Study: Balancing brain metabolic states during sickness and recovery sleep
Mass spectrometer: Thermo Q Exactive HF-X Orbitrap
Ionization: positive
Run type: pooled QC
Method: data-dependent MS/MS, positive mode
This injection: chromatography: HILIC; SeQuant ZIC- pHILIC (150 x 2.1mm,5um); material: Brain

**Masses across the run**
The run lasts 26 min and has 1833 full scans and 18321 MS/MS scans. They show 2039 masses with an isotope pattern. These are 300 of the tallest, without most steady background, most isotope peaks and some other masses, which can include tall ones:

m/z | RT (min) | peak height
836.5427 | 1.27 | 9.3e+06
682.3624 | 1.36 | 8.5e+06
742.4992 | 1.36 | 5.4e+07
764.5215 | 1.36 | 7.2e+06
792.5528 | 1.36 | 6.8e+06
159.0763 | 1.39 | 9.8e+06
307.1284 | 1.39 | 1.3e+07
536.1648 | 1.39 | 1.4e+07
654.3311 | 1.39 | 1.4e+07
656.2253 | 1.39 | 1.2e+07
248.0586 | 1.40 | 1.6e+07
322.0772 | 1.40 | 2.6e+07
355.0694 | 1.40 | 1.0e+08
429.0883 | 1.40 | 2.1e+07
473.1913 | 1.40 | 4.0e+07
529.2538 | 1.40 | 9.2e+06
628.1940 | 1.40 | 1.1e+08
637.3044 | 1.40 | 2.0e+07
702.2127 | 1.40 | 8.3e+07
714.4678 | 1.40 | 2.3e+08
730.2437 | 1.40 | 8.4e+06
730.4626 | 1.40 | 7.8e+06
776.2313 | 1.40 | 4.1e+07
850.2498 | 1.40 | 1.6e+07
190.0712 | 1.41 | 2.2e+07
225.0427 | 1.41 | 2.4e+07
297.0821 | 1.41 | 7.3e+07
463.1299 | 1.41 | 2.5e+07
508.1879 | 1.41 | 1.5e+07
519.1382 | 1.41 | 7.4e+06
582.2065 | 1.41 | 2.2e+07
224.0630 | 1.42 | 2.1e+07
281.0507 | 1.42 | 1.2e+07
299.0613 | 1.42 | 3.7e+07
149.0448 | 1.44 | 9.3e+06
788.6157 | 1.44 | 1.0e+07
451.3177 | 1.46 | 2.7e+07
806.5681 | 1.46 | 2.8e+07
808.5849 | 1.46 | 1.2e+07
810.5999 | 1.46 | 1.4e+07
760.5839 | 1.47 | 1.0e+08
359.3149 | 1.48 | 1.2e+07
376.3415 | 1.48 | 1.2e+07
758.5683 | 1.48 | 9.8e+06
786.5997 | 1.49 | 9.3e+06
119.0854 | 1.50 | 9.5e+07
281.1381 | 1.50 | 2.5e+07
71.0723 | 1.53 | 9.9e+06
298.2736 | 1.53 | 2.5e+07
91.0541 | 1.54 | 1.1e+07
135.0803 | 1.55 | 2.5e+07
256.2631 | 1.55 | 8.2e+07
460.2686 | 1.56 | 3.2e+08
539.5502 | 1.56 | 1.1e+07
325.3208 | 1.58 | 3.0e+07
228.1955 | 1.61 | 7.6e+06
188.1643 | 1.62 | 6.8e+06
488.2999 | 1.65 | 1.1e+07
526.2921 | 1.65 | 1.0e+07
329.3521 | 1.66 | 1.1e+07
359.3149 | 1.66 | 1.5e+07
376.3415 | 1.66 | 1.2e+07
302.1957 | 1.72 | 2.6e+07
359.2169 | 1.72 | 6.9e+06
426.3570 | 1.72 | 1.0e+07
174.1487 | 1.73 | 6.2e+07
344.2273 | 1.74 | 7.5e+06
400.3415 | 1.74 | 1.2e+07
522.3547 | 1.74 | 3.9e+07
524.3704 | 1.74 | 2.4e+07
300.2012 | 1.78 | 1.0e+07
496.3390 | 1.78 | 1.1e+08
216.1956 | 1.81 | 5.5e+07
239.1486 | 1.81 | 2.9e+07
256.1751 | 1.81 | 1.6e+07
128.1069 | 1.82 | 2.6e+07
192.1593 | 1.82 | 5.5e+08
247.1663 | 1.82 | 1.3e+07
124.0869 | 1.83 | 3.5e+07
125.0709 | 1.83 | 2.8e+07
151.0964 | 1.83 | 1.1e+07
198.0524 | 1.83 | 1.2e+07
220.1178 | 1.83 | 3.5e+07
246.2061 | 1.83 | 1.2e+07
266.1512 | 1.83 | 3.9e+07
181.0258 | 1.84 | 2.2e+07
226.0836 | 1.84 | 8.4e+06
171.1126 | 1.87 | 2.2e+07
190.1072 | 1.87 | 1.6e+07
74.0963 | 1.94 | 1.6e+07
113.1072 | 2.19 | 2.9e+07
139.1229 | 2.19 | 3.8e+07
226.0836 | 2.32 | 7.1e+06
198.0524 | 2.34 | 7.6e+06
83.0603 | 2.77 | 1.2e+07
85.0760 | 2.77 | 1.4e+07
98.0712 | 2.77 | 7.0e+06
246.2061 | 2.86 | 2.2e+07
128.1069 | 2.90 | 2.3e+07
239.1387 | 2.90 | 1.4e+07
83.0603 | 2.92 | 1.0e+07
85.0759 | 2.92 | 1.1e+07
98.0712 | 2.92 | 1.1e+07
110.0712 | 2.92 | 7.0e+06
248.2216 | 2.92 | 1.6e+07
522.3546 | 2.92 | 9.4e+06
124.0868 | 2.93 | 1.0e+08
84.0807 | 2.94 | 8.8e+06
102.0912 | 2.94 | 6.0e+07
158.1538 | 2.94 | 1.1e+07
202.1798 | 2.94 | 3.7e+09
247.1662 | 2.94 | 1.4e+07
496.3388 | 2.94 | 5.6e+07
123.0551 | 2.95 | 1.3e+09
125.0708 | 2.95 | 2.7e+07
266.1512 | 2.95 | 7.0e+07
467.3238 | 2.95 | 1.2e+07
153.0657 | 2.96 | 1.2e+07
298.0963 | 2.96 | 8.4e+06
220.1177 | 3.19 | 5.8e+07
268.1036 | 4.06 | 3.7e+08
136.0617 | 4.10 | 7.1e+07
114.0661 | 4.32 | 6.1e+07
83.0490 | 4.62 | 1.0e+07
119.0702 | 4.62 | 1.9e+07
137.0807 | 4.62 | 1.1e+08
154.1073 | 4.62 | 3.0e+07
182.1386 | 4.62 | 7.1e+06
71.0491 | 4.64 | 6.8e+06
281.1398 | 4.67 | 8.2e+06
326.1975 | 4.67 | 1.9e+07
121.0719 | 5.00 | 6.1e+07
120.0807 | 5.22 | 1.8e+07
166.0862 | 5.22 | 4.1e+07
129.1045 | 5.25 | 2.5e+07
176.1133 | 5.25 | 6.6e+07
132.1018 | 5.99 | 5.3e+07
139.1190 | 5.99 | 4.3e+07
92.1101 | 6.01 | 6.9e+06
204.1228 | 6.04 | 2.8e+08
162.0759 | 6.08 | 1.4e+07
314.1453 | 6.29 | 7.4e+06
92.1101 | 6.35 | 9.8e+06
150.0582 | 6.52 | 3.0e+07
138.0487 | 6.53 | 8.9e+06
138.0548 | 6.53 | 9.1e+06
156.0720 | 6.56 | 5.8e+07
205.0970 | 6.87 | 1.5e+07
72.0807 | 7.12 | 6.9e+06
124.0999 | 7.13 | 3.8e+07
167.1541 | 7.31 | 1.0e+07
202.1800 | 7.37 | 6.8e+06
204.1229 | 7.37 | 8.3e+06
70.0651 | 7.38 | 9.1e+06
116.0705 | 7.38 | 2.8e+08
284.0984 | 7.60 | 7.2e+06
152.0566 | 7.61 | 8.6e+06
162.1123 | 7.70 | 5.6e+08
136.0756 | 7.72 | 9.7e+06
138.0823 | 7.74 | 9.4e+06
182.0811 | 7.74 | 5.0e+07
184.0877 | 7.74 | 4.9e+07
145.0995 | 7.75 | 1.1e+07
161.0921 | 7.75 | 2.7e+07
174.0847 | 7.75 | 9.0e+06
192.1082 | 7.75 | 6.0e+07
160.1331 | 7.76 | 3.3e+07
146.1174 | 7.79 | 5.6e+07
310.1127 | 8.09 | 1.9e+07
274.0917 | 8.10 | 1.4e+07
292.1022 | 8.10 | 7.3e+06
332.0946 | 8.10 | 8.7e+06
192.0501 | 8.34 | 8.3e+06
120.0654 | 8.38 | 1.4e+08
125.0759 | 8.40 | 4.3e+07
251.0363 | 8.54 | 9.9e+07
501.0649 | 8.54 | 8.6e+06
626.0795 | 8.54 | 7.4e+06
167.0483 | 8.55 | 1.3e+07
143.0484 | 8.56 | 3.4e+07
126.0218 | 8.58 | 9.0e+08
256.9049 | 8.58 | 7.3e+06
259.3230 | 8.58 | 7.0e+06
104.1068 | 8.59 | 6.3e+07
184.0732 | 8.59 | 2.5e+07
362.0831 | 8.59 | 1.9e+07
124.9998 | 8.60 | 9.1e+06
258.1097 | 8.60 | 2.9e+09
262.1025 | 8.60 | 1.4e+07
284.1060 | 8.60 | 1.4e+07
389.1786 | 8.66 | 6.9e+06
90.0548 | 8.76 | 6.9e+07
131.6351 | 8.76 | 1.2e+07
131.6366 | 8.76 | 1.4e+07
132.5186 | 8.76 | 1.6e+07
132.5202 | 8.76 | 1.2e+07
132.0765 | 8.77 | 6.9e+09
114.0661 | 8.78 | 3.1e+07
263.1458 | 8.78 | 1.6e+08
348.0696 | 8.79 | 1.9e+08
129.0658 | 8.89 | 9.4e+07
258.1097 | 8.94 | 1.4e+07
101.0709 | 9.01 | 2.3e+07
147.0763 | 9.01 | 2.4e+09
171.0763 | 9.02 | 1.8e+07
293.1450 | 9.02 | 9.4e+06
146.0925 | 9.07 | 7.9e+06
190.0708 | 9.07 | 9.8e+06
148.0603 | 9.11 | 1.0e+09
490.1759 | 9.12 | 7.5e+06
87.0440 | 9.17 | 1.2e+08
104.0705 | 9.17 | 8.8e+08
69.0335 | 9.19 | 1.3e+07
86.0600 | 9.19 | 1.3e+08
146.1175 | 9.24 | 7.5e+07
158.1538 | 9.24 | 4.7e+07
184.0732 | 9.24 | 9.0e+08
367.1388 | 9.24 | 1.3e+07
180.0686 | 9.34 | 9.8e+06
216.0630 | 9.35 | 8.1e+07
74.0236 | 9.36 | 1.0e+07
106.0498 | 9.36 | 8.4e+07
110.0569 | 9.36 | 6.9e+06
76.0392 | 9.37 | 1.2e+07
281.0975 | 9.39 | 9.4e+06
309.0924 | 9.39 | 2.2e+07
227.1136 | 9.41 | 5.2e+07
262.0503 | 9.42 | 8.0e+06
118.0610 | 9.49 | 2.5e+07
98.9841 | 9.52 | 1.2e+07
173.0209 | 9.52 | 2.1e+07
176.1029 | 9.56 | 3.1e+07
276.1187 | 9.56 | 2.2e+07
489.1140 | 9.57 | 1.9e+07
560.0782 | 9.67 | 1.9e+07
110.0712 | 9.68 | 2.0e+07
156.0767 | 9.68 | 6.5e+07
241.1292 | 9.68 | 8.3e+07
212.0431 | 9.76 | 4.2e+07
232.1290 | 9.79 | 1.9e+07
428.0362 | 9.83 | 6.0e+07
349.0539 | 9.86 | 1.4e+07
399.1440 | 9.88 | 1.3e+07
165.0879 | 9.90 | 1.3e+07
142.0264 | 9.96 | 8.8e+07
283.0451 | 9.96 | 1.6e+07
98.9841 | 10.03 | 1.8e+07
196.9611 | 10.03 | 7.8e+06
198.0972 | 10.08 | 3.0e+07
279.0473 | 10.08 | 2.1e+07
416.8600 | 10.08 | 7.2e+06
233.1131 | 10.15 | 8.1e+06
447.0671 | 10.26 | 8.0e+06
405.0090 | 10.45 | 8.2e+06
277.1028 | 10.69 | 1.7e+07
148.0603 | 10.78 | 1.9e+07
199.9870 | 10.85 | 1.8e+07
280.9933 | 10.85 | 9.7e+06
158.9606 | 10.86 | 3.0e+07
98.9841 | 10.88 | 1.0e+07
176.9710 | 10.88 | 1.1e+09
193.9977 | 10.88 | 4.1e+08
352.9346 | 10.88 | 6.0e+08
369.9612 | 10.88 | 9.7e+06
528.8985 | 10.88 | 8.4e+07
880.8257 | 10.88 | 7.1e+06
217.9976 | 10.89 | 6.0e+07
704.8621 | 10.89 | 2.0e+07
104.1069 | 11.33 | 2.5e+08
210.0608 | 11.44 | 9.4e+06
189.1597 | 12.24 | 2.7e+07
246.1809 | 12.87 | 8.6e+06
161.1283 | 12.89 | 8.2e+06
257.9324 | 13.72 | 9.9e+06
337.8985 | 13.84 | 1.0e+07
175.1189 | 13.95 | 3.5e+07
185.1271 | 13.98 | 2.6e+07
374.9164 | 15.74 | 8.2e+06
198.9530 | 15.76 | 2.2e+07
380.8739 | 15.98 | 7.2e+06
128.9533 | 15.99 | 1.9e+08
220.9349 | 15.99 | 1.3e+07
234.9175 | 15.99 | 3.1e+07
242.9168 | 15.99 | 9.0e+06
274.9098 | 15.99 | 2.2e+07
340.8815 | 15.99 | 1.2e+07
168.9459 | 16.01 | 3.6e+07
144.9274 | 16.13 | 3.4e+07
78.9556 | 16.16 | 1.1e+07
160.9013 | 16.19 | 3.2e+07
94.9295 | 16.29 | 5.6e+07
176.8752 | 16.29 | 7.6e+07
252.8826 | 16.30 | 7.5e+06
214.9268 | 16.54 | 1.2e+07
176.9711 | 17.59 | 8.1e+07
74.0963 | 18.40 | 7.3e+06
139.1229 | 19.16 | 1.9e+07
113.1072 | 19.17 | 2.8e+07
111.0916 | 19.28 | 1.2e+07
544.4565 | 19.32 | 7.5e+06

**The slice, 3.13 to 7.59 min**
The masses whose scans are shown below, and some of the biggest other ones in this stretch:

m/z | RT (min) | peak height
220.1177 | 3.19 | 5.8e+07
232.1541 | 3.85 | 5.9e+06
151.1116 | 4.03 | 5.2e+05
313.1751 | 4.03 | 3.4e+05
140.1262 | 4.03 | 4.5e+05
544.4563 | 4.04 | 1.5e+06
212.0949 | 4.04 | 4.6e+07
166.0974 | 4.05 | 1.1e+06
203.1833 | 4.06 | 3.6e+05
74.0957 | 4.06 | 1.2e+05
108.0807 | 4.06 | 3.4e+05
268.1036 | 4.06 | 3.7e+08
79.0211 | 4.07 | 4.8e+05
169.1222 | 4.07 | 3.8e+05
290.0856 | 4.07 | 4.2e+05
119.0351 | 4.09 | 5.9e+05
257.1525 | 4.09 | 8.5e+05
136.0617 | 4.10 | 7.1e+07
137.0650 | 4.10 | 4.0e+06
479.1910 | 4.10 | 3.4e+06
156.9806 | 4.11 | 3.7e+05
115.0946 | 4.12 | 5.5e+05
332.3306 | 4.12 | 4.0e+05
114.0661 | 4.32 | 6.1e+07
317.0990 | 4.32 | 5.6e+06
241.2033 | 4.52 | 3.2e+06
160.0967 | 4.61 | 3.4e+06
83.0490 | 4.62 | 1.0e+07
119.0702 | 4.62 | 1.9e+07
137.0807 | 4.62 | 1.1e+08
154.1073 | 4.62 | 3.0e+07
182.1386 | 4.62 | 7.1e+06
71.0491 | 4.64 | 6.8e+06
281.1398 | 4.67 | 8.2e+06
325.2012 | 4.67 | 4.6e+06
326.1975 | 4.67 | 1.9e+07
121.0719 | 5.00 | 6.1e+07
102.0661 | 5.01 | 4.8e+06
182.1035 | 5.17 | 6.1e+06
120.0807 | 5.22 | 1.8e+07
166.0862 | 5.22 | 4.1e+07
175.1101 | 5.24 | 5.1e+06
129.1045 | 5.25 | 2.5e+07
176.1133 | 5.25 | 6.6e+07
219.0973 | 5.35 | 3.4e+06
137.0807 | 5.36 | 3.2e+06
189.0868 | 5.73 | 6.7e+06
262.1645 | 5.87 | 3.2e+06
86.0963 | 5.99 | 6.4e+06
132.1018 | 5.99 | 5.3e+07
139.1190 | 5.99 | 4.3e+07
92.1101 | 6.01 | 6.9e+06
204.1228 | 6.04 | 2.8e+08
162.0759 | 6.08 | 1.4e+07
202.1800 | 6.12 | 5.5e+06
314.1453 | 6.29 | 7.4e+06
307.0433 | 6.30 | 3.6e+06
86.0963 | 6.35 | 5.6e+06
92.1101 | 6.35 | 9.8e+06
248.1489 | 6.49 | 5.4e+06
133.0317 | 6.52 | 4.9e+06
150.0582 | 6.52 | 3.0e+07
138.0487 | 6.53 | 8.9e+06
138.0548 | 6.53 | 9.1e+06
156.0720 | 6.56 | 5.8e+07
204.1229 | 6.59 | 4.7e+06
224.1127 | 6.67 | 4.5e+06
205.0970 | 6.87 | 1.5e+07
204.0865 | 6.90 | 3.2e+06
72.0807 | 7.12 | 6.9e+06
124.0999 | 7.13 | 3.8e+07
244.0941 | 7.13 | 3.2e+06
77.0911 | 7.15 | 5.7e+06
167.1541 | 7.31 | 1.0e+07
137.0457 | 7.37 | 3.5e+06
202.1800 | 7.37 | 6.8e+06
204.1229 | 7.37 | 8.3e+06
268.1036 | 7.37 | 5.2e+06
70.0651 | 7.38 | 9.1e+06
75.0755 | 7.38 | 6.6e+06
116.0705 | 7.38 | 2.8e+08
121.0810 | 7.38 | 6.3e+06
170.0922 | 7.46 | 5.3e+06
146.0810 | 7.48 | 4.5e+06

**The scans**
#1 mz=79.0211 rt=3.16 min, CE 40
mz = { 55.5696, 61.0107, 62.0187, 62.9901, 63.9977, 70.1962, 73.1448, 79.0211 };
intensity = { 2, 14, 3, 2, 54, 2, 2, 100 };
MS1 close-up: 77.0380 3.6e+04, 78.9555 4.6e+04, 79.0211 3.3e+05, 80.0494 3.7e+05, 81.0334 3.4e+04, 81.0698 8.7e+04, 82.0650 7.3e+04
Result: [M+H]+ of C2H6OS; probably Dimethyl sulfoxide, C[S+](C)[O-] or a near isomer. Estimated probability 0.87.
Peak formulas, by exact mass:
  79.0211 C2H7OS+ precursor
  62.9901 CH3OS+
  61.0107 C2H5S+
Chance of each structure for C2H6OS [M+H]+:
  Dimethyl sulfoxide, C[S+](C)[O-], p=0.45
  other, p=0.55

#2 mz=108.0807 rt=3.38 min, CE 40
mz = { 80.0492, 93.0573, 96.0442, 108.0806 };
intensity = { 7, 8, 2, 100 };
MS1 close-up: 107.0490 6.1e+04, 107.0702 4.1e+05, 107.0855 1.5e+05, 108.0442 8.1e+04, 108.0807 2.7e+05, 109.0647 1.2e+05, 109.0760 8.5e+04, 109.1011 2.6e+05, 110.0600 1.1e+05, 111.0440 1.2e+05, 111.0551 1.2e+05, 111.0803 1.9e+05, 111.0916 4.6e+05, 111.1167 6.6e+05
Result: Likely formula C7H9N ([M+H]+, ion C7H10N+). Estimated probability 0.87.
Peak formulas, by exact mass:
  108.0806 C7H10N+ precursor
  93.0573 C6H7N+•
  80.0492 C5H6N+
Chance of each structure for C7H9N [M+H]+:
  3-ethylpyridine, CCc1cccnc1, p=0.17
  2-ethylpyridine, CCc1ccccn1, p=0.10
  4-Methylaniline, Cc1ccc(N)cc1, p=0.05
  4-ethylpyridine, CCc1ccncc1, p=0.04
  o-Toluidine, Cc1ccccc1N, p=0.03
  other, p=0.61

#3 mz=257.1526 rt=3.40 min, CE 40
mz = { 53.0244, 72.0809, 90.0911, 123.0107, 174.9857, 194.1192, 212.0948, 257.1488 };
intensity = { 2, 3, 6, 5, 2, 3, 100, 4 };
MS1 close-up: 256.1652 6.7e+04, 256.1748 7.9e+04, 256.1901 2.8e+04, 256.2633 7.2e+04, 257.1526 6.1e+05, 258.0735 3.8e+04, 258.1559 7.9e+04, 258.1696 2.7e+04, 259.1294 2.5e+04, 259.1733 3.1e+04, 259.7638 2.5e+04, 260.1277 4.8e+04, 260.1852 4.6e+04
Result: Precursor loses C2H7N to 212.0948. Fragments with one fitting formula: 90.0911 C4H12NO+.

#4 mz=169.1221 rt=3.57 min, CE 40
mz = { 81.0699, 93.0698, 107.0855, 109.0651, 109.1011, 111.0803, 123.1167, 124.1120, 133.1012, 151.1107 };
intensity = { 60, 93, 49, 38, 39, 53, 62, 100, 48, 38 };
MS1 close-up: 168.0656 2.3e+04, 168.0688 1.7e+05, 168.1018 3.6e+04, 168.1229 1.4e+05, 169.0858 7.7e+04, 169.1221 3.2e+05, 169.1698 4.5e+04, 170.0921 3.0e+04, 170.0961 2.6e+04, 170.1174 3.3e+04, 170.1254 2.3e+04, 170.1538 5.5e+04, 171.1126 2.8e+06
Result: Likely formula C10H16O2 ([M+H]+, ion C10H17O2+). Estimated probability 0.96. Likely class: Lactones.
Peak formulas, by exact mass:
  151.1107 C10H15O+
  133.1012 C10H13+
  123.1167 C9H15+
  111.0803 C7H11O+
  109.1011 C8H13+
  109.0651 C7H9O+
  107.0855 C8H11+
  93.0698 C7H9+
  81.0699 C6H9+

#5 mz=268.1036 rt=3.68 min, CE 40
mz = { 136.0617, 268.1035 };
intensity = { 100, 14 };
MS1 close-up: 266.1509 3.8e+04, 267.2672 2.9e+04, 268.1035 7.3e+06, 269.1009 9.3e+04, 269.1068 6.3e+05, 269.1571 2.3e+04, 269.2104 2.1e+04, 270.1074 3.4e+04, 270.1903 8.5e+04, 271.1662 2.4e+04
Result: Ion formula probably C10H14N5O4+. This scan alone may not settle the call. Estimated probability 0.89.
Peak formulas, by exact mass:
  268.1035 C10H14N5O4+ precursor
  136.0617 C5H6N5+
Chance of each structure for C10H13N5O4 [M+H]+:
  2-(hydroxymethyl)-5-(2-imino-1H-purin-9-yl)oxolane-3,4-diol, N=c1nc2c(c[nH]1)ncn2C1OC(CO)C(O)C1O, p=0.11
  Adenosine, Nc1ncnc2c1ncn2C1OC(CO)C(O)C1O, p=0.05
  2-(6-aminopurin-9-yl)-5-methoxyoxolane-3,4-diol, COC1OC(n2cnc3c(N)ncnc32)C(O)C1O, p=0.04
  other, p=0.80

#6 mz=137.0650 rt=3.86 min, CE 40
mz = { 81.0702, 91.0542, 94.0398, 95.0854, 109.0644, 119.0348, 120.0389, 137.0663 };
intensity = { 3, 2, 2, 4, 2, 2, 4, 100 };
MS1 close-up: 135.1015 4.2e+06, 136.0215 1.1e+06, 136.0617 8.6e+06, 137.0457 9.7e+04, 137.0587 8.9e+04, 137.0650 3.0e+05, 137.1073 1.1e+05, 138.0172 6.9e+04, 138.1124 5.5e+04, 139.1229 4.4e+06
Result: The ion is C5H6N5+. The selected precursor is its M+1 isotope peak. The spectrum may be mixed.

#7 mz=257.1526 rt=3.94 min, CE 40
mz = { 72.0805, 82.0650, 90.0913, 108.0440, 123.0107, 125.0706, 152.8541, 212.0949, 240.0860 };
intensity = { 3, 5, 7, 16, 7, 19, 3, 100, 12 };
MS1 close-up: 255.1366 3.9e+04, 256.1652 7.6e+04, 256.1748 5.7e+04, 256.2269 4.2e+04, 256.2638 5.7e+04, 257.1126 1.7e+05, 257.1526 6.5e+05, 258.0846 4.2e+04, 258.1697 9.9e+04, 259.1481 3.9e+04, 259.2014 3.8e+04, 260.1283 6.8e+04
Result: Precursor loses C2H7N to 212.0949. Fragments with one fitting formula: 90.0913 C4H12NO+.

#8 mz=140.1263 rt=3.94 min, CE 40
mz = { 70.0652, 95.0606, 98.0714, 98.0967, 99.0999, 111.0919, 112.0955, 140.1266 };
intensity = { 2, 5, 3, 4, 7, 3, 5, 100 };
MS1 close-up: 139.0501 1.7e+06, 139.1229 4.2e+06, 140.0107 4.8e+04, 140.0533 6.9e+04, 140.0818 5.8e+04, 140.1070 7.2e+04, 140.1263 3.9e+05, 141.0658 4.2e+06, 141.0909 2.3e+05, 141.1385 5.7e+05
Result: The ion is C8H15N2+. The selected precursor is its M+1 isotope peak. Estimated probability 0.98.

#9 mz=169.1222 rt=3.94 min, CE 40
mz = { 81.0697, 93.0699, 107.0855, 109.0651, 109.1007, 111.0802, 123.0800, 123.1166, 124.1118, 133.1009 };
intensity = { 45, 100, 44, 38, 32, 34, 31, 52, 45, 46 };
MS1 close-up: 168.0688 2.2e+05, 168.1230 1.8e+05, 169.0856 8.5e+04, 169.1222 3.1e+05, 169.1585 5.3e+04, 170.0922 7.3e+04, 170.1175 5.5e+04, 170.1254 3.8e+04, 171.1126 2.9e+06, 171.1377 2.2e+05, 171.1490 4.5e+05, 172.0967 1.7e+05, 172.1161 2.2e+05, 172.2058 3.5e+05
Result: Likely formula C10H16O2 ([M+H]+, ion C10H17O2+). Estimated probability 0.97. Likely class: Lactones.
Peak formulas, by exact mass:
  133.1009 C10H13+
  123.1166 C9H15+
  123.0800 C8H11O+
  111.0802 C7H11O+
  109.1007 C8H13+
  109.0651 C7H9O+
  107.0855 C8H11+
  93.0699 C7H9+
  81.0697 C6H9+

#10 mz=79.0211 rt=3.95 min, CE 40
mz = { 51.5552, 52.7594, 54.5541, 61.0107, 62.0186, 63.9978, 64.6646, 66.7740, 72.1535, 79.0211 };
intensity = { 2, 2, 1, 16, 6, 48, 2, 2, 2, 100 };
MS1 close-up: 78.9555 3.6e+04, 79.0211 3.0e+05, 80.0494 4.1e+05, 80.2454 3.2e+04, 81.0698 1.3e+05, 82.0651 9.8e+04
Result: [M+H]+ of C2H6OS; probably Dimethyl sulfoxide, C[S+](C)[O-] or a near isomer. Estimated probability 0.87.
Peak formulas, by exact mass:
  79.0211 C2H7OS+ precursor
  61.0107 C2H5S+
Chance of each structure for C2H6OS [M+H]+:
  Dimethyl sulfoxide, C[S+](C)[O-], p=0.45
  other, p=0.55

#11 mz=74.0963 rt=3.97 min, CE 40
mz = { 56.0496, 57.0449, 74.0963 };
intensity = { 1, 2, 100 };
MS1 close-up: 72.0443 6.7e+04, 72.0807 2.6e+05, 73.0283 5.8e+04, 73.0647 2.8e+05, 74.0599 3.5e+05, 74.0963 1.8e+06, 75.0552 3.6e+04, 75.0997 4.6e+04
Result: Ion formula probably C4H12N+.

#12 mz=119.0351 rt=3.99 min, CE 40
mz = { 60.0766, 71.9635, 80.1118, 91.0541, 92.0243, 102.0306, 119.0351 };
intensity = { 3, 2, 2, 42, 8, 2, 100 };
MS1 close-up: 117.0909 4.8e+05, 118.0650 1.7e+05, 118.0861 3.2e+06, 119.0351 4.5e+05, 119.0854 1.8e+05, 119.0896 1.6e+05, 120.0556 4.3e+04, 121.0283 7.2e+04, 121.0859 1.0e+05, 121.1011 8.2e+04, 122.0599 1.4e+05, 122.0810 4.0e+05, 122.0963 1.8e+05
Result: The ion is C5H3N4+. This ion alone may not settle the call.

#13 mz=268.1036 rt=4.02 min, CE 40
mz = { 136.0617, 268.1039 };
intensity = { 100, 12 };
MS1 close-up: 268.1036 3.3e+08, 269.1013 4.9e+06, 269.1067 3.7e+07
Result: The ion is C10H14N5O4+. This scan alone may not settle the call. Estimated probability 0.90.
Peak formulas, by exact mass:
  268.1039 C10H14N5O4+ precursor
  136.0617 C5H6N5+
Chance of each structure for C10H13N5O4 [M+H]+:
  2-(hydroxymethyl)-5-(2-imino-1H-purin-9-yl)oxolane-3,4-diol, N=c1nc2c(c[nH]1)ncn2C1OC(CO)C(O)C1O, p=0.11
  Adenosine, Nc1ncnc2c1ncn2C1OC(CO)C(O)C1O, p=0.06
  2-(6-aminopurin-9-yl)-5-methoxyoxolane-3,4-diol, COC1OC(n2cnc3c(N)ncnc32)C(O)C1O, p=0.05
  other, p=0.78

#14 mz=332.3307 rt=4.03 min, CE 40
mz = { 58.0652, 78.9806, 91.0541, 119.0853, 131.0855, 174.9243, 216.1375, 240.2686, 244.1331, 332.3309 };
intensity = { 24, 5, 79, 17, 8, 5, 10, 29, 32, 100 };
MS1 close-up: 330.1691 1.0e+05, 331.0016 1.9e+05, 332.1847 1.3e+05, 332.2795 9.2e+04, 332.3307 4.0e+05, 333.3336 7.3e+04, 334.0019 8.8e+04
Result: [M]+ of C23H42N; probably Benzyl-dimethyl-tetradecylammonium, CCCCCCCCCCCCCC[N+](C)(C)Cc1ccccc1 or a near isomer. Estimated probability 0.90. Likely class: Benzene and substituted derivatives.
Peak formulas, by exact mass:
  332.3309 C23H42N+ precursor
  240.2686 C16H34N+
  131.0855 C10H11+
  119.0853 C9H11+
  91.0541 C7H7+
  58.0652 C3H8N+

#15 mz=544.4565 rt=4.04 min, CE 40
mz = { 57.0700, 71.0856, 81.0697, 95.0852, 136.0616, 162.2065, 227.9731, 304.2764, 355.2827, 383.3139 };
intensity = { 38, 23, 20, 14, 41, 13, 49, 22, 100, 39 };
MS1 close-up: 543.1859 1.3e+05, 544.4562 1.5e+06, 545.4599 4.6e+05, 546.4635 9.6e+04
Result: Likely formula C31H58O6 ([M+NH4]+, ion C31H62NO6+). Estimated probability 0.90. Likely class: Glycerolipids.
Peak formulas, by exact mass:
  383.3139 C23H43O4+
  355.2827 C21H39O4+
  95.0852 C7H11+
  81.0697 C6H9+
  71.0856 C5H11+
  57.0700 C4H9+

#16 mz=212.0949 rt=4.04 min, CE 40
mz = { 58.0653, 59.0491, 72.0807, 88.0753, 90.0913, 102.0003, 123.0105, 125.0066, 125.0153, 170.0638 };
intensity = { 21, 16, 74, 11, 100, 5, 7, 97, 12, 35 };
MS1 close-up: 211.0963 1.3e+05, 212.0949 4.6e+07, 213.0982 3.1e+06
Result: Likely formula C7H17NO4S ([M+H]+, ion C7H18NO4S+). Estimated probability 0.74. Likely class: Organic sulfonic acids and derivatives.
Peak formulas, by exact mass:
  123.0105 C3H7O3S+
  102.0003 C3H4NOS+
  90.0913 C4H12NO+
  88.0753 C4H10NO+
  72.0807 C4H10N+
  59.0491 C3H7O+
  58.0653 C3H8N+
Chance of each structure for C7H17NO4S [M+H]+:
  C[N+](C)(CCO)CCCS(=O)(=O)[O-], p=0.34
  CCN(CCO)CCCS(=O)(=O)O (in silico), p=0.04
  other, p=0.62

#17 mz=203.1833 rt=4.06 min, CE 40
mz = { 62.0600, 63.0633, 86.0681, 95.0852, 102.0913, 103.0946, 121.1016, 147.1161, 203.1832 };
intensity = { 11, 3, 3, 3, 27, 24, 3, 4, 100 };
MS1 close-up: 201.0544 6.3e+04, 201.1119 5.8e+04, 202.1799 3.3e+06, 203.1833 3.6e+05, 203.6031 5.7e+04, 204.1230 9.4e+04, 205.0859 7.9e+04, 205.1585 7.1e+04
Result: The ion is C11H24NO2+. Estimated probability 0.98. Likely class: Piperidines. The selected precursor is its M+1 isotope peak.

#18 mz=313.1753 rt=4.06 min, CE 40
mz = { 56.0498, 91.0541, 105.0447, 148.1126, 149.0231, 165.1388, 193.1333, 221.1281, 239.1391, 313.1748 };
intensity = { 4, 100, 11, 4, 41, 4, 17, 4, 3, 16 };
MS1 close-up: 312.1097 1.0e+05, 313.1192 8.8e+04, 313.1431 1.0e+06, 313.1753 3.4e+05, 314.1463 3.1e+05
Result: Formula candidates: C15H25N2O5+, score 0.94. Top candidate: [M+H]+ of C15H24N2O5. If C15H25N2O5+: assigned ions: 193.1333 C11H17N2O+, 165.1388 C10H17N2+, 149.0231 C8H5O3+, 105.0447 C6H5N2+, 91.0541 C7H7+. The spectrum may be mixed.

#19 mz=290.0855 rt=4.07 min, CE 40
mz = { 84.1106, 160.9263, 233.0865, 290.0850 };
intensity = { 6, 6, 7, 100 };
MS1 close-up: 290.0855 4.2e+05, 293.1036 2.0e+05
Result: Ion formula probably C10H13N5NaO4+. This ion alone may not settle the call.

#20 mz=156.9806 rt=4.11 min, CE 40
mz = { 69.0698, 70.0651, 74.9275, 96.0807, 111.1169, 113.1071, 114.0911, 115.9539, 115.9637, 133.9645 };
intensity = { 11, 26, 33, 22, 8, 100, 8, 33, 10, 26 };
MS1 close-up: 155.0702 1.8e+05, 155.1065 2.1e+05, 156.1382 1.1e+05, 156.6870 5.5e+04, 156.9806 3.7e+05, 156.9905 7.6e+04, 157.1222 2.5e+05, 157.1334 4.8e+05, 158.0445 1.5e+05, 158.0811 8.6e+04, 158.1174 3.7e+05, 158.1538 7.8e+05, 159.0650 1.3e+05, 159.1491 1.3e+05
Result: Unknown. The spectrum may be mixed.

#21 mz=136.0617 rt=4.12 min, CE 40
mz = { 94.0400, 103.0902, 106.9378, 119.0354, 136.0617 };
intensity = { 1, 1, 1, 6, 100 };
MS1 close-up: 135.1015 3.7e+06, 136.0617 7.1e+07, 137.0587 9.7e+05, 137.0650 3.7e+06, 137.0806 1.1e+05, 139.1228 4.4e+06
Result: This mass peaks at the same time as that of scan 5, which has this ion among its fragments, so it may be a piece broken off in the ion source. From this scan alone: The ion is C5H6N5+. Estimated probability 1.00. Likely class: Imidazopyrimidines.
Peak formulas, by exact mass:
  136.0617 C5H6N5+ precursor
  119.0354 C5H3N4+
  94.0400 C4H4N3+

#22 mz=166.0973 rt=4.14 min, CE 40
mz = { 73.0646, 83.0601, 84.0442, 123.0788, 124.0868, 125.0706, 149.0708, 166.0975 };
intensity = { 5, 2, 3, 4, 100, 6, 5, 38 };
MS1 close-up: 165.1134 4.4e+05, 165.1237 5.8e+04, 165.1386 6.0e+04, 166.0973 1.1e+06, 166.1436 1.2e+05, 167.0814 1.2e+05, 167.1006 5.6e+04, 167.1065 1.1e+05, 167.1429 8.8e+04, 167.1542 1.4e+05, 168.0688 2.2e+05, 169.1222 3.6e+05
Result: The ion is C8H12N3O+. Estimated probability 0.99.
Peak formulas, by exact mass:
  166.0975 C8H12N3O+ precursor
  149.0708 C8H9N2O+
  125.0706 C6H9N2O+
  124.0868 C6H10N3+
  73.0646 C4H9O+

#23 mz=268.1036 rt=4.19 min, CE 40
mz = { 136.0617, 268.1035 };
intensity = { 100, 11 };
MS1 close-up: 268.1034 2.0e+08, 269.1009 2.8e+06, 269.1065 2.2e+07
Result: The ion is C10H14N5O4+. Estimated probability 0.92.
Peak formulas, by exact mass:
  268.1035 C10H14N5O4+ precursor
  136.0617 C5H6N5+
Chance of each structure for C10H13N5O4 [M+H]+:
  2-(hydroxymethyl)-5-(2-imino-1H-purin-9-yl)oxolane-3,4-diol, N=c1nc2c(c[nH]1)ncn2C1OC(CO)C(O)C1O, p=0.14
  Adenosine, Nc1ncnc2c1ncn2C1OC(CO)C(O)C1O, p=0.07
  2-(6-aminopurin-9-yl)-5-methoxyoxolane-3,4-diol, COC1OC(n2cnc3c(N)ncnc32)C(O)C1O, p=0.06
  other, p=0.73

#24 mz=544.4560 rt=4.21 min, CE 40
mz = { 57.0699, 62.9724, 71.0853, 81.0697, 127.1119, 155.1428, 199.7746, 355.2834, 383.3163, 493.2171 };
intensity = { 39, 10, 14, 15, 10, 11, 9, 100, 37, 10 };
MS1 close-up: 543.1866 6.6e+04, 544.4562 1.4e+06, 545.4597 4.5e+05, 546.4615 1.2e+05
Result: Likely formula C31H58O6 ([M+NH4]+, ion C31H62NO6+). Estimated probability 0.96. Likely class: Glycerolipids.
Peak formulas, by exact mass:
  383.3163 C23H43O4+
  355.2834 C21H39O4+
  155.1428 C10H19O+
  127.1119 C8H15O+
  81.0697 C6H9+
  71.0853 C5H11+
  57.0699 C4H9+

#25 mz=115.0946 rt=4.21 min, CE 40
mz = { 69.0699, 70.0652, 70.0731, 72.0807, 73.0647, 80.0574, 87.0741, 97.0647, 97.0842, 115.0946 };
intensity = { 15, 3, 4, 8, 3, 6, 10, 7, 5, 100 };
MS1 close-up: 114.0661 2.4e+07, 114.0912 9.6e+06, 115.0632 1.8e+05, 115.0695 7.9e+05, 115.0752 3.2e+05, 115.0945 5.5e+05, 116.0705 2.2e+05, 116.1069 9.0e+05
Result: Likely formula C6H11NO ([M+H]+, ion C6H12NO+). The selected precursor is its M+1 isotope peak. Estimated probability 0.80. The spectrum may be mixed.

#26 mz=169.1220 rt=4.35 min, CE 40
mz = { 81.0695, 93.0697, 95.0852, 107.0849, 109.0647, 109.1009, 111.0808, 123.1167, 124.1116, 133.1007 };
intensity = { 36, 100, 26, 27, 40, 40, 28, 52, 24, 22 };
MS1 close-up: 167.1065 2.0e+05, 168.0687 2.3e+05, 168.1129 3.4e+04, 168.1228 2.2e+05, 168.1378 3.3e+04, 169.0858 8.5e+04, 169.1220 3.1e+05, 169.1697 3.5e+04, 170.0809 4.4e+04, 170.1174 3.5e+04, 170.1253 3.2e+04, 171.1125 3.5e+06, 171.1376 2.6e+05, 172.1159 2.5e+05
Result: The ion is C10H17O2+. Estimated probability 1.00. Likely class: Lactones.
Peak formulas, by exact mass:
  133.1007 C10H13+
  123.1167 C9H15+
  111.0808 C7H11O+
  109.1009 C8H13+
  109.0647 C7H9O+
  107.0849 C8H11+
  95.0852 C7H11+
  93.0697 C7H9+
  81.0695 C6H9+

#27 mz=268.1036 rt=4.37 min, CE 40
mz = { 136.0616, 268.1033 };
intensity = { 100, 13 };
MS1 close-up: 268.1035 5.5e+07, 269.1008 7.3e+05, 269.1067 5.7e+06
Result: The ion is C10H14N5O4+. Estimated probability 0.93.
Peak formulas, by exact mass:
  268.1033 C10H14N5O4+ precursor
  136.0616 C5H6N5+
Chance of each structure for C10H13N5O4 [M+H]+:
  2-(hydroxymethyl)-5-(2-imino-1H-purin-9-yl)oxolane-3,4-diol, N=c1nc2c(c[nH]1)ncn2C1OC(CO)C(O)C1O, p=0.14
  Adenosine, Nc1ncnc2c1ncn2C1OC(CO)C(O)C1O, p=0.07
  2-(6-aminopurin-9-yl)-5-methoxyoxolane-3,4-diol, COC1OC(n2cnc3c(N)ncnc32)C(O)C1O, p=0.06
  other, p=0.73

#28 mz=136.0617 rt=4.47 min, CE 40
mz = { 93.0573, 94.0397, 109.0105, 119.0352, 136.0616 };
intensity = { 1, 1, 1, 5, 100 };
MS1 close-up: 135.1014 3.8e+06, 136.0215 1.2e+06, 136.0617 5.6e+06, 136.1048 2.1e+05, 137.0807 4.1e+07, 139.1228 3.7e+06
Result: This mass peaks at the same time as that of scan 5, whose fragments include this mass, so it may be a piece formed before the scan. Going by this scan only: The ion is C5H6N5+. Estimated probability 1.00. Likely class: Imidazopyrimidines.
Peak formulas, by exact mass:
  136.0616 C5H6N5+ precursor
  119.0352 C5H3N4+
  94.0397 C4H4N3+

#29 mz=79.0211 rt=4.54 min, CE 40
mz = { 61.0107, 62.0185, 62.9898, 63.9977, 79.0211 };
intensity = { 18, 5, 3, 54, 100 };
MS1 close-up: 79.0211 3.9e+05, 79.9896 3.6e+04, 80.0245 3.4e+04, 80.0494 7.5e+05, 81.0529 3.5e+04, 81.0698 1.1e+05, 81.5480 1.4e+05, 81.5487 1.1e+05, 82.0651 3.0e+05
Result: [M+H]+ of C2H6OS; probably Dimethyl sulfoxide, C[S+](C)[O-] or a near isomer. Estimated probability 0.87.
Peak formulas, by exact mass:
  79.0211 C2H7OS+ precursor
  62.9898 CH3OS+
  61.0107 C2H5S+
Chance of each structure for C2H6OS [M+H]+:
  Dimethyl sulfoxide, C[S+](C)[O-], p=0.45
  other, p=0.55

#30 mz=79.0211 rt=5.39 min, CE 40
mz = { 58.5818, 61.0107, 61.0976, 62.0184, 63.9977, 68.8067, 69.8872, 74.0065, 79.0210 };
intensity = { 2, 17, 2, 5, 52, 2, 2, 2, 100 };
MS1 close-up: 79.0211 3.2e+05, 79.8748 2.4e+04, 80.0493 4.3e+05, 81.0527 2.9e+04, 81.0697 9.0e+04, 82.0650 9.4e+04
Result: [M+H]+ of C2H6OS; probably Dimethyl sulfoxide, C[S+](C)[O-] or a near isomer. Estimated probability 0.87.
Peak formulas, by exact mass:
  79.0210 C2H7OS+ precursor
  61.0107 C2H5S+
Chance of each structure for C2H6OS [M+H]+:
  Dimethyl sulfoxide, C[S+](C)[O-], p=0.45
  other, p=0.55

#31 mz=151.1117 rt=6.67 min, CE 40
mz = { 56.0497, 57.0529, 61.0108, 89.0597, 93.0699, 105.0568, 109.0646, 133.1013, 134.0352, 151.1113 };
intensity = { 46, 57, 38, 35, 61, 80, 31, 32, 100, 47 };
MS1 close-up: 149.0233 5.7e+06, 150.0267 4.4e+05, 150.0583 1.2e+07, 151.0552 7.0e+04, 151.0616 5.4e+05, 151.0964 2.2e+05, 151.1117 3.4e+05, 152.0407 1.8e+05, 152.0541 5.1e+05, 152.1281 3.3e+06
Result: The ion is C10H15O+. Some main peaks are unassigned, so the spectrum may be mixed. The spectrum may be mixed.

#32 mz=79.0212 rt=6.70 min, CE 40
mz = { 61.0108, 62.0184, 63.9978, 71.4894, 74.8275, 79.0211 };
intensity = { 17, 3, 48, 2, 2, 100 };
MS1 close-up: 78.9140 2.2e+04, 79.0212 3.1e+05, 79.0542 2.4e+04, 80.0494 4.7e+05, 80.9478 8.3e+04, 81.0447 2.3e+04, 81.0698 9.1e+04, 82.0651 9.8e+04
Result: [M+H]+ of C2H6OS; probably Dimethyl sulfoxide, C[S+](C)[O-] or a near isomer. Estimated probability 0.87.
Peak formulas, by exact mass:
  79.0211 C2H7OS+ precursor
  61.0108 C2H5S+
Chance of each structure for C2H6OS [M+H]+:
  Dimethyl sulfoxide, C[S+](C)[O-], p=0.45
  other, p=0.55

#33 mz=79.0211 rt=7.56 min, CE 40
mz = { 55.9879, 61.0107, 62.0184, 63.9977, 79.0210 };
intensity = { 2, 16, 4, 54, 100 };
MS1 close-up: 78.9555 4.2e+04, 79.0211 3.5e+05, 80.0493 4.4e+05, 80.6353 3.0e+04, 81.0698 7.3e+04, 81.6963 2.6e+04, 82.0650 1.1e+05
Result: [M+H]+ of C2H6OS; probably Dimethyl sulfoxide, C[S+](C)[O-] or a near isomer. Estimated probability 0.87.
Peak formulas, by exact mass:
  79.0210 C2H7OS+ precursor
  61.0107 C2H5S+
Chance of each structure for C2H6OS [M+H]+:
  Dimethyl sulfoxide, C[S+](C)[O-], p=0.45
  other, p=0.55

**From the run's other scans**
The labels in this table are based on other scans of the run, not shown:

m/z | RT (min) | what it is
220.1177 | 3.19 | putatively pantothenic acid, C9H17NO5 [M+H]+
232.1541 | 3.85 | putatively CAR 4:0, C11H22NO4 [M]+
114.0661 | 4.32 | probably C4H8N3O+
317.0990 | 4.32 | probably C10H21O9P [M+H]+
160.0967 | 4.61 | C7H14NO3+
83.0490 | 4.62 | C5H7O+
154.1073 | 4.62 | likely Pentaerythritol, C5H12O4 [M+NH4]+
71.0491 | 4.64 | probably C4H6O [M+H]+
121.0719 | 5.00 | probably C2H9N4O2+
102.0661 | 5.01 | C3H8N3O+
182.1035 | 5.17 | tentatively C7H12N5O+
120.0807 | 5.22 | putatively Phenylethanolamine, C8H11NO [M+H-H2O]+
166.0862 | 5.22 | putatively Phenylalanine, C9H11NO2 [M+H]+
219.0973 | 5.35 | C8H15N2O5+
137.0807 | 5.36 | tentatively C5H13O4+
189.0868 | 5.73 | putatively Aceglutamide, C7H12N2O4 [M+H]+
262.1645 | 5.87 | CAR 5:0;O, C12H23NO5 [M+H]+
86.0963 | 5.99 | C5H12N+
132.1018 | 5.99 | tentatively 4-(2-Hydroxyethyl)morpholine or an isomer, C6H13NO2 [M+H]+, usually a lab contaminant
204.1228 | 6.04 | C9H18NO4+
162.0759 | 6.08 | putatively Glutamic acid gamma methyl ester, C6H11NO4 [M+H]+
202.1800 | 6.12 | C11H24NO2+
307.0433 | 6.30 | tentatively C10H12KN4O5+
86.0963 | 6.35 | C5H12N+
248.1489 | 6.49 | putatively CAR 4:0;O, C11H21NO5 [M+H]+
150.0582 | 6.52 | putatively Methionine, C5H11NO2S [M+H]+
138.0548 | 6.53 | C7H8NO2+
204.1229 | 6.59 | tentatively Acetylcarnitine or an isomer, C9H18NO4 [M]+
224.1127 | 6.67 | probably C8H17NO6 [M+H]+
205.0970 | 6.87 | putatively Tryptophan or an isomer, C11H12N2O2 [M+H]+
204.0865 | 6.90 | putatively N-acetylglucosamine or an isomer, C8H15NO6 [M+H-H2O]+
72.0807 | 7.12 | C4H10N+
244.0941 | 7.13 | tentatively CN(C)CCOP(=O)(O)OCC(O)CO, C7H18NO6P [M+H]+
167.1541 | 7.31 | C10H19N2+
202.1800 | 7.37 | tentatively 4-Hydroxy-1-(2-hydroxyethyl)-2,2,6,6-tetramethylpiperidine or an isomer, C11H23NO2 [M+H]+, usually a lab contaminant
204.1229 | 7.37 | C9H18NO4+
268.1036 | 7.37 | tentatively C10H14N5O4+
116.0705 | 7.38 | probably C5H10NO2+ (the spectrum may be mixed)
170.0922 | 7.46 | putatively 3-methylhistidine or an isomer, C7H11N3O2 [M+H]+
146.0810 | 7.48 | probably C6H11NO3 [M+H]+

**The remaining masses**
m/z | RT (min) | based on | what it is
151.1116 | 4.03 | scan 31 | probably C10H15O+ (the spectrum may be mixed)
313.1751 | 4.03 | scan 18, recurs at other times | unknown (perhaps background, or a peak's tail)
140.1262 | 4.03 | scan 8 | perhaps an isotope peak of C8H15N2+
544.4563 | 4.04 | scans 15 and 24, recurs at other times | probably C31H58O6 [M+NH4]+ (perhaps background, or a peak's tail)
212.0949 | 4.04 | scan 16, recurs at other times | probably C7H17NO4S [M+H]+ (perhaps background, or a peak's tail)
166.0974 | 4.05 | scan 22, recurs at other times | C8H12N3O+ (perhaps background, or a peak's tail)
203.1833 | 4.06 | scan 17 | perhaps an isotope peak of C11H24NO2+
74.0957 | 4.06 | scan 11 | tentatively C4H12N+
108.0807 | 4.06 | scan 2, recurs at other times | probably C7H9N [M+H]+ (perhaps background, or a peak's tail)
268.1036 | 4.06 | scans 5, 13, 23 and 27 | tentatively C10H14N5O4+
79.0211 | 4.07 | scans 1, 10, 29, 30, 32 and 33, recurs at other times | likely Dimethyl sulfoxide or an isomer, C2H6OS [M+H]+, usually a lab contaminant (perhaps background, or a peak's tail)
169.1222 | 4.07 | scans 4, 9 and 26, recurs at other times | probably C10H16O2 [M+H]+ (perhaps background, or a peak's tail)
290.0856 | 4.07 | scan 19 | tentatively C10H13N5NaO4+
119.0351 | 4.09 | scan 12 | probably C5H3N4+
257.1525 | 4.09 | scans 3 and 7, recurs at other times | unknown (perhaps background, or a peak's tail)
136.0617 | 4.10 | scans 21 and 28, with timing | C5H6N5+, probably an in-source fragment of the molecule that gives 268.1036 (tentatively C10H14N5O4+)
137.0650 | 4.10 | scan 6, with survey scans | probably an isotope peak of 136.0617
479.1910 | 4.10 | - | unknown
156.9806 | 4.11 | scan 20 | unknown
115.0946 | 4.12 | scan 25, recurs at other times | perhaps an isotope peak of C6H12NO+ (perhaps background, or a peak's tail)
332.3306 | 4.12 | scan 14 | likely Benzyl-dimethyl-tetradecylammonium or an isomer, C23H42N [M]+, usually a lab contaminant
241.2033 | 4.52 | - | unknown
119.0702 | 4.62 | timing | probably [M+H-H2O]+ of the molecule that gives 154.1073 (likely Pentaerythritol)
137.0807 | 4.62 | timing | probably [M+H]+ of the molecule that gives 154.1073 (likely Pentaerythritol)
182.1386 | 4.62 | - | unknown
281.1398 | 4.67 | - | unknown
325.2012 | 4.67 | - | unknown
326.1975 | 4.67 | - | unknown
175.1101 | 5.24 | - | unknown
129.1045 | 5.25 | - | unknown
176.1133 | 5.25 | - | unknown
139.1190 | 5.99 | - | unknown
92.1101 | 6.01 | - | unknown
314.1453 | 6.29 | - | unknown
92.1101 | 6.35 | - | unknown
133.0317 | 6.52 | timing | probably [M+H-NH3]+ of the molecule that gives 150.0582 (putatively Methionine)
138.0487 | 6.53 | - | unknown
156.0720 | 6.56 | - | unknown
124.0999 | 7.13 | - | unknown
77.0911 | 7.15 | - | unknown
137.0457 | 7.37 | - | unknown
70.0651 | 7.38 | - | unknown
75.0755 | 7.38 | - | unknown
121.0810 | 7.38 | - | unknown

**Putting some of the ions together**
- At 4.62 min, 3 masses probably come from one molecule, likely Pentaerythritol (C5H12O4): 154.1073 [M+NH4]+, 137.0807 [M+H]+ and 119.0702 [M+H-H2O]+.
- At 6.52 min, 2 masses probably come from one molecule, putatively Methionine (C5H11NO2S): 150.0582 [M+H]+ and 133.0317 [M+H-NH3]+.